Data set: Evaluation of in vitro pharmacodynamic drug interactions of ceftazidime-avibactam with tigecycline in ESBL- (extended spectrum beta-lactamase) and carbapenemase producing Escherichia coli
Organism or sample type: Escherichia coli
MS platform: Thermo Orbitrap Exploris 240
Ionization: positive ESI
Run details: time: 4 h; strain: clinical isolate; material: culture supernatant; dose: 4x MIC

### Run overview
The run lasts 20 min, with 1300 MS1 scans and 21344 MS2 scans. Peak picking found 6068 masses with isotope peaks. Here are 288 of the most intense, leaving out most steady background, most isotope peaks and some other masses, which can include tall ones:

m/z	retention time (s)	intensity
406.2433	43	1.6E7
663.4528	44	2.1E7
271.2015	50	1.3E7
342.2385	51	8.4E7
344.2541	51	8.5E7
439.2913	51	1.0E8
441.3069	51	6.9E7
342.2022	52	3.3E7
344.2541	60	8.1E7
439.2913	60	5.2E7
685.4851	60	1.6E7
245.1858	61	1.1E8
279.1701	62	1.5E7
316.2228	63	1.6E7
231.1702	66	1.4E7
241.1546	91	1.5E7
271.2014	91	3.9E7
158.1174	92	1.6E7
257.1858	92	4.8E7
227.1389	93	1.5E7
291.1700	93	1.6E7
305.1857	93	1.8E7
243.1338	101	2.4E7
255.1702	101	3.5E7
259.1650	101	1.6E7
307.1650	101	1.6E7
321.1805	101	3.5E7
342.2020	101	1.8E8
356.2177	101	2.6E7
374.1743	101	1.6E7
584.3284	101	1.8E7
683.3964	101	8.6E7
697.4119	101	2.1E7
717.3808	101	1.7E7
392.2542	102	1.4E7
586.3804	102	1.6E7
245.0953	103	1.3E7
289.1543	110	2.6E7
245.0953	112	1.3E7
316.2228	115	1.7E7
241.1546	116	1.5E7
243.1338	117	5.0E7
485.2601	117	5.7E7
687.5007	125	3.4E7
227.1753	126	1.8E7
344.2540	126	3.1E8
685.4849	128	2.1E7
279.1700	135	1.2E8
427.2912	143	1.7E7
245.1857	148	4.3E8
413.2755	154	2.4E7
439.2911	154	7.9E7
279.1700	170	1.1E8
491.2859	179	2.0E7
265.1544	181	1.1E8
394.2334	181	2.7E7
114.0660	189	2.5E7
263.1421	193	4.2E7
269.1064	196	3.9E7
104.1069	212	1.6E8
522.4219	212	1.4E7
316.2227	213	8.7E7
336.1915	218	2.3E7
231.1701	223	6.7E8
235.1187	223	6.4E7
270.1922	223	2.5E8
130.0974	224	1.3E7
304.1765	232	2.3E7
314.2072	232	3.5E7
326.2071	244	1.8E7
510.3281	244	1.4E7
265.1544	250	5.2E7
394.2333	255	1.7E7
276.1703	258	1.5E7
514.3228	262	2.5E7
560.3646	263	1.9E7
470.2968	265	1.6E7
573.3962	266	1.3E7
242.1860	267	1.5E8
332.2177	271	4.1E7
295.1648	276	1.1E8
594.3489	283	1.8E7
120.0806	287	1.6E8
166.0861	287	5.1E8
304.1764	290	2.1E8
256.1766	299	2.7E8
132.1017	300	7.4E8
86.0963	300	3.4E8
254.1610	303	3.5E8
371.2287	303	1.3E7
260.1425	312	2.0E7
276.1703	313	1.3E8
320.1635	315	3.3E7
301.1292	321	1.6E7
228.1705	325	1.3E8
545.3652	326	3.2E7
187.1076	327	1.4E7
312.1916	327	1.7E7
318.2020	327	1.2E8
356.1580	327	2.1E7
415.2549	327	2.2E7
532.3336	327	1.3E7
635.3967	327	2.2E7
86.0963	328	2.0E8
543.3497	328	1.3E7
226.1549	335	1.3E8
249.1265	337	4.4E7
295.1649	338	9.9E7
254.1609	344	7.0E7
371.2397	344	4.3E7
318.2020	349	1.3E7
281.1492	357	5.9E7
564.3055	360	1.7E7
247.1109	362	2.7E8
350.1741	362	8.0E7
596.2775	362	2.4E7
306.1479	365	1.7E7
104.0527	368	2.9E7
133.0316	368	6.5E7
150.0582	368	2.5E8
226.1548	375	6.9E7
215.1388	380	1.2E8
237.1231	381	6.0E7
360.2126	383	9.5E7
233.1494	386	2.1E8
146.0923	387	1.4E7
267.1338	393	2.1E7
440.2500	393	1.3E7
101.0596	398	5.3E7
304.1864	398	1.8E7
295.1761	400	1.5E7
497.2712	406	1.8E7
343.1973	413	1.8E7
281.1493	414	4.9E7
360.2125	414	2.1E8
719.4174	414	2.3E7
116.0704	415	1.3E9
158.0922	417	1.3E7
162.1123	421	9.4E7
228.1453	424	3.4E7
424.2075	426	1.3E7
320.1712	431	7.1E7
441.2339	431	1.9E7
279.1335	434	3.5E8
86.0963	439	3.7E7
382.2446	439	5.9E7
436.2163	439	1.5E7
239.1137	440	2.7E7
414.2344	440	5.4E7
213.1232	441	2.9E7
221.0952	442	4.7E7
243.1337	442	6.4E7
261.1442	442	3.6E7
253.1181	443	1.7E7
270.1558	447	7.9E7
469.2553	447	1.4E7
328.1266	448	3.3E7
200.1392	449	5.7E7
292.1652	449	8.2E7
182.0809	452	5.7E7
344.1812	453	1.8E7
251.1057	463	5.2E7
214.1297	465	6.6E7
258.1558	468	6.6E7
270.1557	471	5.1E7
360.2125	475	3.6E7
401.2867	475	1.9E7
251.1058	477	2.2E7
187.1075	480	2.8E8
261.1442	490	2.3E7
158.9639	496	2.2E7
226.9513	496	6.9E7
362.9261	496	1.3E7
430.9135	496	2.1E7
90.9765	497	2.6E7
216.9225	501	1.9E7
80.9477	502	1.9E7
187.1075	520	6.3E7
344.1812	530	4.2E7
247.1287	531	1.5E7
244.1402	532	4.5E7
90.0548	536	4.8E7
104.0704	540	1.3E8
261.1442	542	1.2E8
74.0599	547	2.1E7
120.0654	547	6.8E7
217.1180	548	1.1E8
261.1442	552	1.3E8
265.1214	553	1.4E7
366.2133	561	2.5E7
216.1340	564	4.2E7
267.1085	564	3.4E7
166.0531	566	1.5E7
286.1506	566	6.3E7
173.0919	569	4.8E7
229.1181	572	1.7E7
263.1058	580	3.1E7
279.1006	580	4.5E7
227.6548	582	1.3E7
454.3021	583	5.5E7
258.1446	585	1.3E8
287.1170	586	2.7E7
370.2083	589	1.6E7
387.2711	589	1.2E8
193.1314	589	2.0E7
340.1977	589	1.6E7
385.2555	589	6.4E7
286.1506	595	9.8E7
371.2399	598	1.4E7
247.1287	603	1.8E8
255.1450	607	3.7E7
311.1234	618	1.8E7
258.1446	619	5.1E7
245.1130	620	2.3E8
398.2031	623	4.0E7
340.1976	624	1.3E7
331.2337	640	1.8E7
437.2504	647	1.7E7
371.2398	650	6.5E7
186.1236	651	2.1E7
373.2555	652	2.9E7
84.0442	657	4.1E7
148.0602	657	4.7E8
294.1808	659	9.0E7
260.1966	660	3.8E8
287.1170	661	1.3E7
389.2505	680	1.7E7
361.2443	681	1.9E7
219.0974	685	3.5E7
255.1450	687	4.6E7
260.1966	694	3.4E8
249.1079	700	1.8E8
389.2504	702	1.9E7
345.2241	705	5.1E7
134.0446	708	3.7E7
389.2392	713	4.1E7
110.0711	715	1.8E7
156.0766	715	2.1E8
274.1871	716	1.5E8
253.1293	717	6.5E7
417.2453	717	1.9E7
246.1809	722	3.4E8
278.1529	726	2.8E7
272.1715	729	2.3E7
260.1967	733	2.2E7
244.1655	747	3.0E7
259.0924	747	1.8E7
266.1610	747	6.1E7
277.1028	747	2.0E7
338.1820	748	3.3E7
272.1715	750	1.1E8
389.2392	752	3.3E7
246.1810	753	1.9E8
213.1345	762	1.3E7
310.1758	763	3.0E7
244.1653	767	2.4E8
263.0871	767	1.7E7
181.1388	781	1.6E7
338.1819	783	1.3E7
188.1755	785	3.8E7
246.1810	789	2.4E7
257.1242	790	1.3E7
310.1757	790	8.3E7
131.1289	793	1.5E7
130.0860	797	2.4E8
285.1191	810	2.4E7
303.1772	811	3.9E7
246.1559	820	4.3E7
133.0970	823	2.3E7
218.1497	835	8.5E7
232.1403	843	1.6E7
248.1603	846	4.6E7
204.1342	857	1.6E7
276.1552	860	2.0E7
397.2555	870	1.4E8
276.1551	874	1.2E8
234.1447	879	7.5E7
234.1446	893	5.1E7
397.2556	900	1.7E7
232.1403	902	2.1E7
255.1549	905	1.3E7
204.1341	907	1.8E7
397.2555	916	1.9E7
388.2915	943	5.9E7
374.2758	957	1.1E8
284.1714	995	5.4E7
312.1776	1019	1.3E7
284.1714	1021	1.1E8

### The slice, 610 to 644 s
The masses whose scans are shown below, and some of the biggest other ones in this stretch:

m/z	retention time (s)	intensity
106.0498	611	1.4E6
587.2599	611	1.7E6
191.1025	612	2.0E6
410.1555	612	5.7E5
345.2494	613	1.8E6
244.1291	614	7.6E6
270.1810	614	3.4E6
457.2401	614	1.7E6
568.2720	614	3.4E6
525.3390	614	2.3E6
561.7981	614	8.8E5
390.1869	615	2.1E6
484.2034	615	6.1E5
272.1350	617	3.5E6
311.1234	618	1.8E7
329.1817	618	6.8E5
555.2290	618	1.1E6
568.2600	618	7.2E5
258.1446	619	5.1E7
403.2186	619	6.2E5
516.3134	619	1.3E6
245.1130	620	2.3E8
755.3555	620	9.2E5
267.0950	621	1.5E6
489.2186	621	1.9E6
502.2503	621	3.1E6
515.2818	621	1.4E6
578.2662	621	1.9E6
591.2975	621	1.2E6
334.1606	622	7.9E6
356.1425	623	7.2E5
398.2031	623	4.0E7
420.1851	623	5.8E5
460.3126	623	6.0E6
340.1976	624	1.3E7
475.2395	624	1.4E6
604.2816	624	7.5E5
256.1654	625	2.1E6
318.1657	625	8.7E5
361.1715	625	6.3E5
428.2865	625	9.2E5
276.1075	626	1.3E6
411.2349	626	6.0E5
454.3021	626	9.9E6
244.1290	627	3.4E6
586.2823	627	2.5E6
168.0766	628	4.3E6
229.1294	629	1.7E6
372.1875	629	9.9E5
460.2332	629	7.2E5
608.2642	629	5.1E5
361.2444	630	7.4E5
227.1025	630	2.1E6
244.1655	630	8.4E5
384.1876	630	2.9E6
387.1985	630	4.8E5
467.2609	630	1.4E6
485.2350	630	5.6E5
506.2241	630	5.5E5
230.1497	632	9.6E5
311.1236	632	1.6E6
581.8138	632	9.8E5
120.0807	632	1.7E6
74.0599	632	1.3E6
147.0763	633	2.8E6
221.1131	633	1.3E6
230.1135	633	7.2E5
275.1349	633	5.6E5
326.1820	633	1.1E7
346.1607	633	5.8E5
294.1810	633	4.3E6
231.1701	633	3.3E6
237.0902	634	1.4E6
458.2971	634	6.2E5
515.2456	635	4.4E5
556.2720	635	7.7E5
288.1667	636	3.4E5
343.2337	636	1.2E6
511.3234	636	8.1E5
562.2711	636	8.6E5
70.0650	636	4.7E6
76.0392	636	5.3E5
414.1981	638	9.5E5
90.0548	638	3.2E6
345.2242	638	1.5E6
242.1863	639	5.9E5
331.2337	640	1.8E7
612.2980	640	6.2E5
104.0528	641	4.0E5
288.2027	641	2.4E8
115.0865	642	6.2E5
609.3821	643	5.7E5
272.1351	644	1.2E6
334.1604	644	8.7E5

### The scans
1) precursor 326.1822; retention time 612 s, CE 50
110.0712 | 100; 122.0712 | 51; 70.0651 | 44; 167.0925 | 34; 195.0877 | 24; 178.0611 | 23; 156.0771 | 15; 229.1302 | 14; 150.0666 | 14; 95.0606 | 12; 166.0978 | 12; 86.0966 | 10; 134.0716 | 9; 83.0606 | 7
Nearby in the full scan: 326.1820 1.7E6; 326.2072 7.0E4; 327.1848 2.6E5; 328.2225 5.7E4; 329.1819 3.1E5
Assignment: C14H24N5O4+; most likely C14H23N5O4 as [M+H]+. No structure assigned. (p = 1.00). Class: Polypeptides.
Possible structures for C14H23N5O4 [M+H]+ (probability):
  11% CC(C)CC(NC(=O)C(Cc1cnc[nH]1)NC(=O)CN)C(=O)O
  7% CCC(C)C(NC(=O)C(Cc1cnc[nH]1)NC(=O)CN)C(=O)O
  82% other

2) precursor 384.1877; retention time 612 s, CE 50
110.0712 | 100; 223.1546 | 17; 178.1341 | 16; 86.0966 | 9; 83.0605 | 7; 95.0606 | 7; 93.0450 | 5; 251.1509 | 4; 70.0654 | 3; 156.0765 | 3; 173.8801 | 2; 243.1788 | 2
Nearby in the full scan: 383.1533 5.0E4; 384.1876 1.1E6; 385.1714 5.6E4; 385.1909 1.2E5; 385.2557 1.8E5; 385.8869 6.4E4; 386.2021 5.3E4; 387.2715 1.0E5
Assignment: [M+H]+ of C16H25N5O6; a weak lead is CC(C)CC(NC(=O)C(N)Cc1cnc[nH]1)C(=O)NC(CC(=O)O)C(=O)O or something close to it. (p = 0.52). Class: Polypeptides.
Possible structures for C16H25N5O6 [M+H]+ (probability):
  11% CC(C)CC(NC(=O)C(N)Cc1cnc[nH]1)C(=O)NC(CC(=O)O)C(=O)O
  6% CCC(C)C(NC(=O)C(N)Cc1cnc[nH]1)C(=O)NC(CC(=O)O)C(=O)O
  83% other

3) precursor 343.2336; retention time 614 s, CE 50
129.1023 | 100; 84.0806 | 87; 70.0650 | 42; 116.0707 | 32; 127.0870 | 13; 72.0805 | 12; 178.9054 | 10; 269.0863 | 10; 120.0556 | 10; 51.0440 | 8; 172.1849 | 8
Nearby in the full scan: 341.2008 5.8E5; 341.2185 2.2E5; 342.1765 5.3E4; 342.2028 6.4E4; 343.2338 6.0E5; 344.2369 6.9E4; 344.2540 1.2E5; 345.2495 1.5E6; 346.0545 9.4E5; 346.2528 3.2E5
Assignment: [M+H]+ of C16H30N4O4; a weak lead is Lys-Val-Pro, CC(C)C(NC(=O)C(N)CCCCN)C(=O)N1CCCC1C(=O)O or something close to it. (p = 0.50). Class: Carboxylic acids and derivatives.
Possible structures for C16H30N4O4 [M+H]+ (probability):
  38% Lys-Val-Pro, CC(C)C(NC(=O)C(N)CCCCN)C(=O)N1CCCC1C(=O)O
  3% Val-Lys-Pro, CC(C)C(N)C(=O)NC(CCCCN)C(=O)N1CCCC1C(=O)O
  59% other

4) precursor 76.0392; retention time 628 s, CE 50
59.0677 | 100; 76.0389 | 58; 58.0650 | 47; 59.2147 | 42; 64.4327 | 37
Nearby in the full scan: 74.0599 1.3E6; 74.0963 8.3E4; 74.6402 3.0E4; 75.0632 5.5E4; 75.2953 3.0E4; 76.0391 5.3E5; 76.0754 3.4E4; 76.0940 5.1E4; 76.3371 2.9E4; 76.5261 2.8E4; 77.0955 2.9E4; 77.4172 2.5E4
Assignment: Tentative composition C2H6NO2+. Much of the strong signal is not assigned to this ion.

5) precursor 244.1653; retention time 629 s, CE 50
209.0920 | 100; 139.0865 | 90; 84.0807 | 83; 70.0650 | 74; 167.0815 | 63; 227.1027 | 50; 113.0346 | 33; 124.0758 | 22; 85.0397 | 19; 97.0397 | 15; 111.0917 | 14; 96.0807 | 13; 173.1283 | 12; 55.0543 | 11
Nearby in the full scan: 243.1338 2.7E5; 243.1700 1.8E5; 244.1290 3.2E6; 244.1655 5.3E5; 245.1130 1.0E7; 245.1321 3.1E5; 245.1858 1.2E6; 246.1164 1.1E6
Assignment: C11H22N3O3+; most likely C11H21N3O3 as [M+H]+. No structure assigned. (p = 0.92) Class: Carboxylic acids and derivatives. A better scan would help confirm this. The spectrum may be mixed.
Possible structures for C11H21N3O3 [M+H]+ (probability):
  13% prolyllysine, NCCCCC(NC(=O)C1CCCN1)C(=O)O
  4% N6-Prolyl-Lysine, NC(CCCCNC(=O)C1CCCN1)C(=O)O
  83% other

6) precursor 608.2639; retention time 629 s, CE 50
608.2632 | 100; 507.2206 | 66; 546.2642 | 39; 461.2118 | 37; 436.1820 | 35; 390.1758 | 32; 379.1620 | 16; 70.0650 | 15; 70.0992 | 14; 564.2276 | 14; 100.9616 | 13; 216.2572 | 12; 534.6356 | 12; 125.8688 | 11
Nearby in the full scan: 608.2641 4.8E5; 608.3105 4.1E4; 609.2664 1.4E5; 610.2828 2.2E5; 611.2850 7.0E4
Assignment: C24H39N7NaO10+; most likely C24H39N7O10 as [M+Na]+. No structure assigned. (p = 0.76)

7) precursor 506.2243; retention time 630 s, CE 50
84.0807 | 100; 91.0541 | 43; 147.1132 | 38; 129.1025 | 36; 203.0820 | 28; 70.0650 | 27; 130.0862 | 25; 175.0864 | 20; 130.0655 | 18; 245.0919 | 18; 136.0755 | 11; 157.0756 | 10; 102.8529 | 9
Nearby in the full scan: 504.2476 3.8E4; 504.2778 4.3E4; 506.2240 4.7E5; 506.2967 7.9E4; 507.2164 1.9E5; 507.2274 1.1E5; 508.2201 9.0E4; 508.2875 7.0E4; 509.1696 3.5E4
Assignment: Low-mass fragments fit 147.1132 C6H15N2O2+, 129.1025 C6H13N2O+, 91.0541 C7H7+, 84.0807 C5H10N+, 70.0650 C4H8N+. Formula: undetermined. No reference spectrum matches.

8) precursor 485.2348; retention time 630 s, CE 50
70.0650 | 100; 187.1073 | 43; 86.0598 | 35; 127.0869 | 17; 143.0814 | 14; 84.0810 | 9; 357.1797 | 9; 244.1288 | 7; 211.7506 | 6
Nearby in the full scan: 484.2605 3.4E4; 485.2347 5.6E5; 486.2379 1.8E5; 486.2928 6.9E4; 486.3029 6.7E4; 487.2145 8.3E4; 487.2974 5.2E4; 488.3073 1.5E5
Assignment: C20H33N6O8+; most likely C20H32N6O8 as [M+H]+. No structure assigned. (p = 0.80) Class: Polypeptides.

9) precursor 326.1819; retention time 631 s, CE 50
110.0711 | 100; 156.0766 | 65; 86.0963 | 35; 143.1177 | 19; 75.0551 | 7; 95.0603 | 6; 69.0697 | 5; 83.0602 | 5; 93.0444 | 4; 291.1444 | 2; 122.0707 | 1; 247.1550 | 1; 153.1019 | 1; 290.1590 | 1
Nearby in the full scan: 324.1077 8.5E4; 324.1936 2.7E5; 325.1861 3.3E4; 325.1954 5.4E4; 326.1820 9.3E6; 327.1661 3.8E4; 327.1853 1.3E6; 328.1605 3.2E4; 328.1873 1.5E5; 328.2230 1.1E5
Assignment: [M+H]+ of C14H23N5O4; a weak lead is CCC(C)C(NC(=O)CN)C(=O)NC(Cc1cnc[nH]1)C(=O)O or something close to it. (p = 0.52). Class: Polypeptides.
Possible structures for C14H23N5O4 [M+H]+ (probability):
  38% CCC(C)C(NC(=O)CN)C(=O)NC(Cc1cnc[nH]1)C(=O)O
  5% CC(C)CC(NC(=O)CN)C(=O)NC(Cc1cnc[nH]1)C(=O)O
  57% other

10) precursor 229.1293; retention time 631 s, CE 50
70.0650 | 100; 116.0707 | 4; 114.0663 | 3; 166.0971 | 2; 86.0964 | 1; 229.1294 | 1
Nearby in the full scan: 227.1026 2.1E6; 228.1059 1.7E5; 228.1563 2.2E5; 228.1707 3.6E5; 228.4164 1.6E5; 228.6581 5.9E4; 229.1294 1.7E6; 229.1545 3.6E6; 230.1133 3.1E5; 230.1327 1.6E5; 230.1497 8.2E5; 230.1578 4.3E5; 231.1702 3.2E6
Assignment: Likely CC1NC(=NCCCC(N)C(=O)O)N=C1O (C9H16N4O3, [M+H]+). (p = 0.87) Class: Carboxylic acids and derivatives. The spectrum may be mixed.
Possible structures for C9H16N4O3 [M+H]+ (probability):
  87% CC1NC(=NCCCC(N)C(=O)O)N=C1O
  13% other

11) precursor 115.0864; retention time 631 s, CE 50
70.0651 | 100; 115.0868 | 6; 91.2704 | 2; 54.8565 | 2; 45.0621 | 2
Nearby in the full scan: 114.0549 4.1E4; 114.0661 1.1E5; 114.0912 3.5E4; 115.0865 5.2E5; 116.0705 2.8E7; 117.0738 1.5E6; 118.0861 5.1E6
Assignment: Mass differences fit CH3NO to 70.0651. The ion is C5H11N2O+. (p = 0.98) Class: Carboxylic acids and derivatives. A better scan would help confirm this.

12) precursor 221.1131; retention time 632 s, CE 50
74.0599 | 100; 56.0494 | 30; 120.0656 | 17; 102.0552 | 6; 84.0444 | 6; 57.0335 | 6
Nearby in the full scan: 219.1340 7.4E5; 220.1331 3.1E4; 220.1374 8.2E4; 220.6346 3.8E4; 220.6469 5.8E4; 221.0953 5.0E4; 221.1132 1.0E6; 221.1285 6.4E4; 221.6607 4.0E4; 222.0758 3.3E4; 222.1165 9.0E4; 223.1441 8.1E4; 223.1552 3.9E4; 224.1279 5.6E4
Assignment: [M+H]+ of C8H16N2O5; a weak lead is threonyl-threonine, CC(O)C(N)C(=O)NC(C(=O)O)C(C)O or something close to it. (p = 0.67) Class: Carboxylic acids and derivatives.

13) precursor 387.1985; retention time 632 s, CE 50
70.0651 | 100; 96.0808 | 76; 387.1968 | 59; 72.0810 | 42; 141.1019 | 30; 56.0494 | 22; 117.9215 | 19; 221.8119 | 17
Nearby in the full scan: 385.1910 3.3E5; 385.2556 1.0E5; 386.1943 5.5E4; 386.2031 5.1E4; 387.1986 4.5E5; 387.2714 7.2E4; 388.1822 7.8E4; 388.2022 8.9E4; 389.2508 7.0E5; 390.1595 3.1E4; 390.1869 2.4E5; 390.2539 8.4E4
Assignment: Low-mass fragments fit 141.1019 C7H13N2O+, 96.0808 C6H10N+, 72.0810 C4H10N+, 70.0651 C4H8N+, 56.0494 C3H6N+. Ranked ion formulas (unconfirmed): C15H27N6O6+ 0.56. The first would be C15H26N6O6 as [M+H]+. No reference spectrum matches.

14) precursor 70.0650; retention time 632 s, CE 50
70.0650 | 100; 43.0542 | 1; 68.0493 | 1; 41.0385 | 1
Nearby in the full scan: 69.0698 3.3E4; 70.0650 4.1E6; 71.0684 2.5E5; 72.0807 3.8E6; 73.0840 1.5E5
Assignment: Mass differences fit HCN to 43.0542. The ion is C4H8N+. Possibly formed in the source. (p = 0.99)

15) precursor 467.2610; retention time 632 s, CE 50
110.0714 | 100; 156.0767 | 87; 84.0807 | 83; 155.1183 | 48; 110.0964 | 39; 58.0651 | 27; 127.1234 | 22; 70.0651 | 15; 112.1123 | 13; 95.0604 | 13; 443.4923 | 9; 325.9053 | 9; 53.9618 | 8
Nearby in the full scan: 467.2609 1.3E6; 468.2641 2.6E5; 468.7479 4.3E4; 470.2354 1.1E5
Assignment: Low-mass fragments fit 156.0767 C6H10N3O2+, 110.0964 C7H12N+, 110.0714 C5H8N3+, 84.0807 C5H10N+, 58.0651 C3H8N+. Ranked ion formulas (unconfirmed): C21H35N6O6+ 0.79. The first would be C21H34N6O6 as [M+H]+. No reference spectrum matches.

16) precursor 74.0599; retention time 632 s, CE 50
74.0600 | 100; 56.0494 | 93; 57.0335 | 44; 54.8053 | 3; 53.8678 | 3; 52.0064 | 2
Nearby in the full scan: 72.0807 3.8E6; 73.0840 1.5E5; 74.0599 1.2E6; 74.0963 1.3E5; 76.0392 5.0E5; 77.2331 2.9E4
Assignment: Mass differences fit NH3 to 57.0335, H2O to 56.0494. The ion is C3H8NO+. Possibly formed in the source. (p = 1.00)

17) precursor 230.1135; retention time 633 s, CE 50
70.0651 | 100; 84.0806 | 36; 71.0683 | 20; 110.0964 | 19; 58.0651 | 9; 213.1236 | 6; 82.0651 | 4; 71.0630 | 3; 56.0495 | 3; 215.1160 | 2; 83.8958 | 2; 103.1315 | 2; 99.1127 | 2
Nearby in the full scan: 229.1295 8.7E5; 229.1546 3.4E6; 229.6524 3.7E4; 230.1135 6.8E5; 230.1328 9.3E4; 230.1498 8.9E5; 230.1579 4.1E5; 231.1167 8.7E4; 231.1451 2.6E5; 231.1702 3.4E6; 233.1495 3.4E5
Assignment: [M+H]+ of C9H15N3O4; a weak lead is prolylasparagine, NC(=O)CC(NC(=O)C1CCCN1)C(=O)O or something close to it. (p = 0.52) The spectrum may be mixed.

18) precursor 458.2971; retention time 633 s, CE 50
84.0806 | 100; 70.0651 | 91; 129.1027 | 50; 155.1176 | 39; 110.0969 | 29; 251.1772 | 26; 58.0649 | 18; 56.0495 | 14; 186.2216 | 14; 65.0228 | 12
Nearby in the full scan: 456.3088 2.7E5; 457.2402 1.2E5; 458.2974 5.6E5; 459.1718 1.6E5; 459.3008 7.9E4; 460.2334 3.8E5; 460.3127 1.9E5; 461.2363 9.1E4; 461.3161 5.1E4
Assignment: Tentative composition C21H40N5O6+. A better scan would help confirm this. (p = 0.83)

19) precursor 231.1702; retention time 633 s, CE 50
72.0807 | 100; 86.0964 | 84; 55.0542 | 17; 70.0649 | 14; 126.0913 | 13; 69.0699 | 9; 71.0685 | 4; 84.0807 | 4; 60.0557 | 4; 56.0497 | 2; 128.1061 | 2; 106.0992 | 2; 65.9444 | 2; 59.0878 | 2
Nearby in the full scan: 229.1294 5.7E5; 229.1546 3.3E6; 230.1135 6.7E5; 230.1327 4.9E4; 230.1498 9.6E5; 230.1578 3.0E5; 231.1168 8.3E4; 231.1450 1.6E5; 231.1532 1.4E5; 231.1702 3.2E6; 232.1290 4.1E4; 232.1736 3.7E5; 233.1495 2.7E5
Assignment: [M+H]+ of C11H22N2O3; a weak lead is ValylIsoleucine, CCC(C)C(NC(=O)C(N)C(C)C)C(=O)O or something close to it. (p = 0.54) Class: Carboxylic acids and derivatives.

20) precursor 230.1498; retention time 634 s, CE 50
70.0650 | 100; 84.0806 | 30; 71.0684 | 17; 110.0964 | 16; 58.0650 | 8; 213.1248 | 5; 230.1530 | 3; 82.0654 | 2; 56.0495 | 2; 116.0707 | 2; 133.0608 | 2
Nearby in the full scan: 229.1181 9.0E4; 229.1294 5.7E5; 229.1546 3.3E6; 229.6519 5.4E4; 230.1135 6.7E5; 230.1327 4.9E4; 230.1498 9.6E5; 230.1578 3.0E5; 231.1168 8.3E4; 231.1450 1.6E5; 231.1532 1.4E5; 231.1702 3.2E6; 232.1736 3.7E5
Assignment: C10H20N3O3+; most likely C10H19N3O3 as [M+H]+. No structure assigned. (p = 0.89) Class: Carboxylic acids and derivatives. The spectrum may be mixed.

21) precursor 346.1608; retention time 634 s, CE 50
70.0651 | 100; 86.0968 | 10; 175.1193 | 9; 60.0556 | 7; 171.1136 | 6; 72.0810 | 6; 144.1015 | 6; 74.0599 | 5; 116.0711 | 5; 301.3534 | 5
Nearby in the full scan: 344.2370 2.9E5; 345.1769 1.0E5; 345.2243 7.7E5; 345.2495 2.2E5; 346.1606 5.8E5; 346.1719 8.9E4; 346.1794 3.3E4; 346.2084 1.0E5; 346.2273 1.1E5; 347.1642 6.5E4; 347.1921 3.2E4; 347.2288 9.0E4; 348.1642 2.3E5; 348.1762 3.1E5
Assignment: [M+H]+ of C14H23N3O7; a weak lead is Pro-Thr-Glu, CC(O)C(NC(=O)C1CCCN1)C(=O)NC(CCC(=O)O)C(=O)O or something close to it. (p = 0.52).
Possible structures for C14H23N3O7 [M+H]+ (probability):
  19% Pro-Thr-Glu, CC(O)C(NC(=O)C1CCCN1)C(=O)NC(CCC(=O)O)C(=O)O
  81% other

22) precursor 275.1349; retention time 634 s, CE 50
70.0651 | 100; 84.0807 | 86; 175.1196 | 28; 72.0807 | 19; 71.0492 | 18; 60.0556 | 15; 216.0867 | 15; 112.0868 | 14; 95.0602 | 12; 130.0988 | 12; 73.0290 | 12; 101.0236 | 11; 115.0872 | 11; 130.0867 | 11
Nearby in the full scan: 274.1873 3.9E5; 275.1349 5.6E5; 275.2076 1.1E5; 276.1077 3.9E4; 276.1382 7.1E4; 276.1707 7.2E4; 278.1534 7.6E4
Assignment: [M+H]+ of C10H18N4O5; a weak lead is 5-carbamimidamido-2-(3-carboxypropanoylamino)pentanoic acid, NC(N)=NCCCC(NC(=O)CCC(=O)O)C(=O)O or something close to it. (p = 0.60) Class: Carboxylic acids and derivatives.

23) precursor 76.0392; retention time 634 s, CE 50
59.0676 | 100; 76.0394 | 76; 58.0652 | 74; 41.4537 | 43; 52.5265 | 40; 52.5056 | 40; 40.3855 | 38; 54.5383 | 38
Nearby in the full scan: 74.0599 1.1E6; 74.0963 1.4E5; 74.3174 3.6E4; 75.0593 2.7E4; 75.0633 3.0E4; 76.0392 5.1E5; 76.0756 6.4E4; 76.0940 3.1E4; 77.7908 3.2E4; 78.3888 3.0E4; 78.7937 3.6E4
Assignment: Tentative composition C2H6NO2+. Much of the strong signal is not assigned to this ion.

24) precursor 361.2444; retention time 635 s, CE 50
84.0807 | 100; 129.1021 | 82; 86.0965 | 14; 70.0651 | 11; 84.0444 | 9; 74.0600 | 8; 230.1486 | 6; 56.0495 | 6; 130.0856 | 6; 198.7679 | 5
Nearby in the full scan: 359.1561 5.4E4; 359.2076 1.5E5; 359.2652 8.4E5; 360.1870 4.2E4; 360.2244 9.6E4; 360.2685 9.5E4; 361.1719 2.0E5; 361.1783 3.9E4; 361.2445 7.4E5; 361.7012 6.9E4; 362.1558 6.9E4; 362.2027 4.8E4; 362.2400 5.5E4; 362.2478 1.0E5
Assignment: C16H33N4O5+; most likely C16H32N4O5 as [M+H]+. No structure assigned. (p = 1.00). Class: Polypeptides.
Possible structures for C16H32N4O5 [M+H]+ (probability):
  27% Thr-Lys-Leu, CC(C)CC(NC(=O)C(CCCCN)NC(=O)C(N)C(C)O)C(=O)O
  5% Thr-Lys-Ile, CCC(C)C(NC(=O)C(CCCCN)NC(=O)C(N)C(C)O)C(=O)O
  68% other

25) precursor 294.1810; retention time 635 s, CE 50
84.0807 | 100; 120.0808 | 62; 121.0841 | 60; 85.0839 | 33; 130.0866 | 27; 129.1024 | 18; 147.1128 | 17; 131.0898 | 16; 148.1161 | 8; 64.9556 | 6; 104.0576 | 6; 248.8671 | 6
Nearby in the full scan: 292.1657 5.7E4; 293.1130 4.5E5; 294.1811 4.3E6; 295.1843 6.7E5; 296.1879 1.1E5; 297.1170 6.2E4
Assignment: C15H24N3O3+; most likely C15H23N3O3 as [M+H]+. No structure assigned. (p = 0.99). Class: Carboxylic acids and derivatives.
Possible structures for C15H23N3O3 [M+H]+ (probability):
  45% phenylalanyllysine, NCCCCC(NC(=O)C(N)Cc1ccccc1)C(=O)O
  22% Lysylphenylalanine, NCCCCC(N)C(=O)NC(Cc1ccccc1)C(=O)O
  33% other

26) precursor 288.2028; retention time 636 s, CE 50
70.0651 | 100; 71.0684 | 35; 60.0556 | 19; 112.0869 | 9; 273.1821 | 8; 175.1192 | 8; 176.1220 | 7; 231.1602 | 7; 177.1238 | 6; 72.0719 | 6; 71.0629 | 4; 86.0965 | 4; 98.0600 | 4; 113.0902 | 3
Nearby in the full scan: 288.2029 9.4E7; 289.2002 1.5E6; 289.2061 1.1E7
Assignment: C12H26N5O3+; most likely C12H25N5O3 as [M+H]+. No structure assigned. (p = 0.99) Class: Carboxylic acids and derivatives.

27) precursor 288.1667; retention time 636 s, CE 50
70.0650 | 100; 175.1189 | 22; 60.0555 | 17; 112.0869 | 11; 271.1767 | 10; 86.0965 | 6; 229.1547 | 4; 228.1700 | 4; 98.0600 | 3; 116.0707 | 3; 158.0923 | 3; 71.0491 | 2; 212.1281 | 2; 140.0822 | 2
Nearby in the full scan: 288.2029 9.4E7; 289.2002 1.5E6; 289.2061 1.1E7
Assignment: Tentative composition C11H22N5O4+. (p = 0.69) Class: Carboxylic acids and derivatives. The spectrum may be mixed.
Possible structures for C11H21N5O4 [M+H]+ (probability):
  13% Arginylhydroxyproline, N=C(N)NCCCC(N)C(=O)N1CC(O)CC1C(=O)O
  87% other

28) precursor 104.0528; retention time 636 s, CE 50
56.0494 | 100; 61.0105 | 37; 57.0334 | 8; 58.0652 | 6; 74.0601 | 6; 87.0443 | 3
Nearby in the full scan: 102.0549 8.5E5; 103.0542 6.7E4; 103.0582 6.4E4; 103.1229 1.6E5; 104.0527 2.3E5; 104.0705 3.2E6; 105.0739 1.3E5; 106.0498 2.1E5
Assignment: The ion is C4H10NS+. Possibly formed in the source. (p = 1.00)

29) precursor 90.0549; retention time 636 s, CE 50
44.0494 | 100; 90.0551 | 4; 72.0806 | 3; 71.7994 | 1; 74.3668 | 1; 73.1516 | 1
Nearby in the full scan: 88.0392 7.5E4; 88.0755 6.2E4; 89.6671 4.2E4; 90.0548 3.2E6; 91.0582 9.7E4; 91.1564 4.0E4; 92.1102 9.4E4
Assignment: Mass differences fit CH2O2 to 44.0494. The ion is C3H8NO2+. (p = 1.00) Class: Carboxylic acids and derivatives. Possibly formed in the source.

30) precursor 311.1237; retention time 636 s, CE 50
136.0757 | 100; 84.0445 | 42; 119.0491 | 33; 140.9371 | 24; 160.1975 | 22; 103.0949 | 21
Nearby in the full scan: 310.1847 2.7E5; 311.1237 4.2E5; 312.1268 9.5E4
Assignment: C14H19N2O6+; most likely C14H18N2O6 as [M+H]+. No structure assigned. (p = 0.95). Class: Carboxylic acids and derivatives.
Possible structures for C14H18N2O6 [M+H]+ (probability):
  46% tyrosylglutamic acid, NC(Cc1ccc(O)cc1)C(=O)NC(CCC(=O)O)C(=O)O
  16% alpha-Glutamyl-Tyrosine, NC(CCC(=O)O)C(=O)NC(Cc1ccc(O)cc1)C(=O)O
  8% Glutamyltyrosine, NC(CCC(=O)NC(Cc1ccc(O)cc1)C(=O)O)C(=O)O
  30% other

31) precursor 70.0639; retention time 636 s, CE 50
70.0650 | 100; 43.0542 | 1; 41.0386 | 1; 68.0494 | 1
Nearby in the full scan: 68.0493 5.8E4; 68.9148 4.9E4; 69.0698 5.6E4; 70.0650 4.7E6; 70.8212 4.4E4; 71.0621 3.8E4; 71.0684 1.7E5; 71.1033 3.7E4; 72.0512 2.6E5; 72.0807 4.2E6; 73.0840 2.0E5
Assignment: Mass differences fit HCN to 43.0542. Tentative composition C4H8N+. (p = 0.88)

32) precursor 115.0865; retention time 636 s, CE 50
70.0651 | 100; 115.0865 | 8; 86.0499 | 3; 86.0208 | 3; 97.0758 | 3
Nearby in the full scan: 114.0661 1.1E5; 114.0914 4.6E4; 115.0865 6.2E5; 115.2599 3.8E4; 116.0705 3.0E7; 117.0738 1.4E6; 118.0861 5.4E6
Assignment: The ion is C5H11N2O+. (p = 1.00) Class: Carboxylic acids and derivatives. Possibly formed in the source.

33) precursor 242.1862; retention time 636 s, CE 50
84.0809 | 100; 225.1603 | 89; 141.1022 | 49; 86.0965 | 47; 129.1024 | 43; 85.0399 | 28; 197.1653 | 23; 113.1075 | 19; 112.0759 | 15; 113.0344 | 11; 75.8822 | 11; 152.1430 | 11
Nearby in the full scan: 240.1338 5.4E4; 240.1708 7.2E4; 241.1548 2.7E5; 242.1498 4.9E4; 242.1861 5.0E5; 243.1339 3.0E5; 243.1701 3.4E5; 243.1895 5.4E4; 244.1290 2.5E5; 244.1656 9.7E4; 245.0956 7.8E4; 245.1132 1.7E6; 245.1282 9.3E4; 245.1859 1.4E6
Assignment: C12H24N3O2+; most likely C12H23N3O2 as [M+H]+. No structure assigned. (p = 0.75).
Possible structures for C12H23N3O2 [M+H]+ (probability):
  24% 3-(4-aminobutyl)-6-(2-methylpropyl)piperazine-2,5-dione, CC(C)CC1NC(=O)C(CCCCN)NC1=O
  4% 3-(4-aminobutyl)-6-[(2S)-butan-2-yl]piperazine-2,5-dione, CCC(C)C1NC(=O)C(CCCCN)NC1=O (in silico)
  72% other

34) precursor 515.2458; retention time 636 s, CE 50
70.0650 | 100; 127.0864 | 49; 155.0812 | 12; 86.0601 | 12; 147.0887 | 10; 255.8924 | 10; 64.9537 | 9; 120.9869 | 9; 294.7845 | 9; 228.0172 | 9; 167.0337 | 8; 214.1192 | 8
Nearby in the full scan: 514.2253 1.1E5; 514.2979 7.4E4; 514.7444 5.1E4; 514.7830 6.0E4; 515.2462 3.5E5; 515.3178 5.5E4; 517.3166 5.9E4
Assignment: Tentative composition C21H35N6O9+. This ion alone may not settle the call. (p = 0.79)

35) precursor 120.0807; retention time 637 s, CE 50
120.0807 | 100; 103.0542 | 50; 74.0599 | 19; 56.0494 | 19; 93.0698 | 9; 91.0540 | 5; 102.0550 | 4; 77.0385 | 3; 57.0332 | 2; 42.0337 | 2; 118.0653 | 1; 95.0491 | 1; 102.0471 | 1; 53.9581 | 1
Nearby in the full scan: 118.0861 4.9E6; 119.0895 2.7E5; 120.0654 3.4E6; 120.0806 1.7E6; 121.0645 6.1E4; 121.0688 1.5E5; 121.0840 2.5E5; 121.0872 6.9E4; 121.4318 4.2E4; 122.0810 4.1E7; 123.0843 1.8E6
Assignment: The ion is C8H10N+. Possibly formed in the source. (p = 1.00)

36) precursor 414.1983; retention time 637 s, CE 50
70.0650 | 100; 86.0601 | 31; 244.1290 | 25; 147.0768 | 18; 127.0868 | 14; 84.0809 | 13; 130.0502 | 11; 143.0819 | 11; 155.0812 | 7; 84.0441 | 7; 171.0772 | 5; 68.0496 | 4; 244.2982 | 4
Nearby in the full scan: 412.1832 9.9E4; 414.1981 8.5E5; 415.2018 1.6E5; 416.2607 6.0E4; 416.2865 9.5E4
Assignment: C17H28N5O7+; most likely C17H27N5O7 as [M+H]+. No structure assigned. (p = 1.00) Class: Polypeptides.

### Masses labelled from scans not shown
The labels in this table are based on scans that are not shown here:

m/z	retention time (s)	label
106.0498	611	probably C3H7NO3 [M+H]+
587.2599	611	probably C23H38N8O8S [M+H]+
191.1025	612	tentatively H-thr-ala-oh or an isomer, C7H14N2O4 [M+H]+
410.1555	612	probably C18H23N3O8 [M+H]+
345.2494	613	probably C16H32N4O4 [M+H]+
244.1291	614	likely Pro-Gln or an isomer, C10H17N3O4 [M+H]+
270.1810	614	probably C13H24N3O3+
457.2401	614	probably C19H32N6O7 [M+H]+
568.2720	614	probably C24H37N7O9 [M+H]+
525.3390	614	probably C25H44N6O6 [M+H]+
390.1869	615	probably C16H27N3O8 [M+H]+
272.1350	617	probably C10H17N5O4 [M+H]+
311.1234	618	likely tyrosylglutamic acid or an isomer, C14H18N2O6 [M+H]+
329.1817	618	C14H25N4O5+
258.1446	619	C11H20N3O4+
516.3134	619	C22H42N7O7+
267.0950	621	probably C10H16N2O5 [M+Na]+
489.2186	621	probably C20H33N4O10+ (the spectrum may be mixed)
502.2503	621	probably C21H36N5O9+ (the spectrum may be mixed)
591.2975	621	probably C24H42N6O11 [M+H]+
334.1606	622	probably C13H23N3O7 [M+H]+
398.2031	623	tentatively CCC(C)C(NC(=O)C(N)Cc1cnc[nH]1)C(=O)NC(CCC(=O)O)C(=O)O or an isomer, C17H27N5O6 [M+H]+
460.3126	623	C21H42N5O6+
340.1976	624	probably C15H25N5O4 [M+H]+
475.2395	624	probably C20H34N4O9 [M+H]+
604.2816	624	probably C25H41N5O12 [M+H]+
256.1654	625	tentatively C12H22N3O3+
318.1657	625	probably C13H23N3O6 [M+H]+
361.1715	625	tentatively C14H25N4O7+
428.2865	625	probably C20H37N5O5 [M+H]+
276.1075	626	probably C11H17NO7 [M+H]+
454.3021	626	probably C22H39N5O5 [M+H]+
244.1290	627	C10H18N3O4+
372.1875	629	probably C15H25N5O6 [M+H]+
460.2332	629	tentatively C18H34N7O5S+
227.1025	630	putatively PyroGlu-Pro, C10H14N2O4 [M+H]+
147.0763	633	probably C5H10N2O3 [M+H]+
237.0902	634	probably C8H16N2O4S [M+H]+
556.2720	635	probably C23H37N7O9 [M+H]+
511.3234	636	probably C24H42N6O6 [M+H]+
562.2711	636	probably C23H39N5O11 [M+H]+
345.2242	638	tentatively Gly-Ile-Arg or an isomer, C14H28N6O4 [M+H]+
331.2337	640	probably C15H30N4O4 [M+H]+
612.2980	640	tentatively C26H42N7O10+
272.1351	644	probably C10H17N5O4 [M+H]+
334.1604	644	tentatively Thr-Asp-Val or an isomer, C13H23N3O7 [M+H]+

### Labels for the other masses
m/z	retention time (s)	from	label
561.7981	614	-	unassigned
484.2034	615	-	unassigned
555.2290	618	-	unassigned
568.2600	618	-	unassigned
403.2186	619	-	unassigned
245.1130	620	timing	probably [M+H]+ of the molecule that gives 267.0950 (C10H16N2O5)
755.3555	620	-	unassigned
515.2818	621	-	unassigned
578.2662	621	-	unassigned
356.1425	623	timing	probably [M+Na]+ of the molecule that gives 334.1606 (C13H23N3O7)
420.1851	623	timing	probably [M+Na]+ of the molecule that gives 398.2031 (C17H27N5O6)
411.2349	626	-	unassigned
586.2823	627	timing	probably [M+H]+ of the molecule that gives 608.2642 (C24H39N7O10)
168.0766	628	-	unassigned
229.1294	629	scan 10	likely CC1NC(=NCCCC(N)C(=O)O)N=C1O, C9H16N4O3 [M+H]+ (the spectrum may be mixed)
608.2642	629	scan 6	probably C24H39N7O10 [M+Na]+
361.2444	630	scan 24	probably C16H32N4O5 [M+H]+
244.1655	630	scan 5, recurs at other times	probably C11H21N3O3 [M+H]+ (the spectrum may be mixed) (perhaps background, or a peak's tail)
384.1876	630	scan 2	tentatively CC(C)CC(NC(=O)C(N)Cc1cnc[nH]1)C(=O)NC(CC(=O)O)C(=O)O or an isomer, C16H25N5O6 [M+H]+
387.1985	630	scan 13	unassigned
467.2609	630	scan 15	unassigned
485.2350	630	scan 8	probably C20H32N6O8 [M+H]+
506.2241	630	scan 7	unassigned
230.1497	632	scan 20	probably C10H19N3O3 [M+H]+ (the spectrum may be mixed)
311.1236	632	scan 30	probably C14H18N2O6 [M+H]+
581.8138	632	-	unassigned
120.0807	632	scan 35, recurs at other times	C8H10N+ (perhaps background, or a peak's tail)
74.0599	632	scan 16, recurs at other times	C3H8NO+ (perhaps background, or a peak's tail)
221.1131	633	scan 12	tentatively threonyl-threonine or an isomer, C8H16N2O5 [M+H]+
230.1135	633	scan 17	tentatively prolylasparagine or an isomer, C9H15N3O4 [M+H]+ (the spectrum may be mixed)
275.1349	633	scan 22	tentatively 5-carbamimidamido-2-(3-carboxypropanoylamino)pentanoic acid or an isomer, C10H18N4O5 [M+H]+
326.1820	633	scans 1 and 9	tentatively CCC(C)C(NC(=O)CN)C(=O)NC(Cc1cnc[nH]1)C(=O)O or an isomer, C14H23N5O4 [M+H]+
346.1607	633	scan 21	tentatively Pro-Thr-Glu or an isomer, C14H23N3O7 [M+H]+
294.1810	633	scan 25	probably C15H23N3O3 [M+H]+
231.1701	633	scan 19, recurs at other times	tentatively ValylIsoleucine or an isomer, C11H22N2O3 [M+H]+ (perhaps background, or a peak's tail)
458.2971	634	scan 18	tentatively C21H40N5O6+
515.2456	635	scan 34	tentatively C21H35N6O9+
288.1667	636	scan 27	tentatively C11H22N5O4+ (the spectrum may be mixed)
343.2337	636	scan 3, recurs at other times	tentatively Lys-Val-Pro or an isomer, C16H30N4O4 [M+H]+ (perhaps background, or a peak's tail)
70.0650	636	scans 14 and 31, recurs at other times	C4H8N+ (perhaps background, or a peak's tail)
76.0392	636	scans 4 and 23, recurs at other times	tentatively C2H6NO2+ (the spectrum may be mixed) (perhaps background, or a peak's tail)
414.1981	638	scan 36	probably C17H27N5O7 [M+H]+
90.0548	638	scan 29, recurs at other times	C3H8NO2+ (perhaps background, or a peak's tail)
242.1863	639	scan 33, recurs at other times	probably C12H23N3O2 [M+H]+ (perhaps background, or a peak's tail)
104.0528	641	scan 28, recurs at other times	C4H10NS+ (perhaps background, or a peak's tail)
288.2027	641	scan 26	probably C12H25N5O3 [M+H]+
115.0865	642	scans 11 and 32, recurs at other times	probably C5H11N2O+ (perhaps background, or a peak's tail)
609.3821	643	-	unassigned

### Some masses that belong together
- At 621 s, 2 masses probably come from one molecule, C10H16N2O5: 267.0950 [M+Na]+ and 245.1130 [M+H]+.
- At 622 s, 2 masses probably come from one molecule, C13H23N3O7: 334.1606 [M+H]+ and 356.1425 [M+Na]+.
- At 623 s, 2 masses probably come from one molecule, tentatively CCC(C)C(NC(=O)C(N)Cc1cnc[nH]1)C(=O)NC(CCC(=O)O)C(=O)O or an isomer (C17H27N5O6): 398.2031 [M+H]+ and 420.1851 [M+Na]+.
- At 629 s, 2 masses probably come from one molecule, C24H39N7O10: 608.2642 [M+Na]+ and 586.2823 [M+H]+.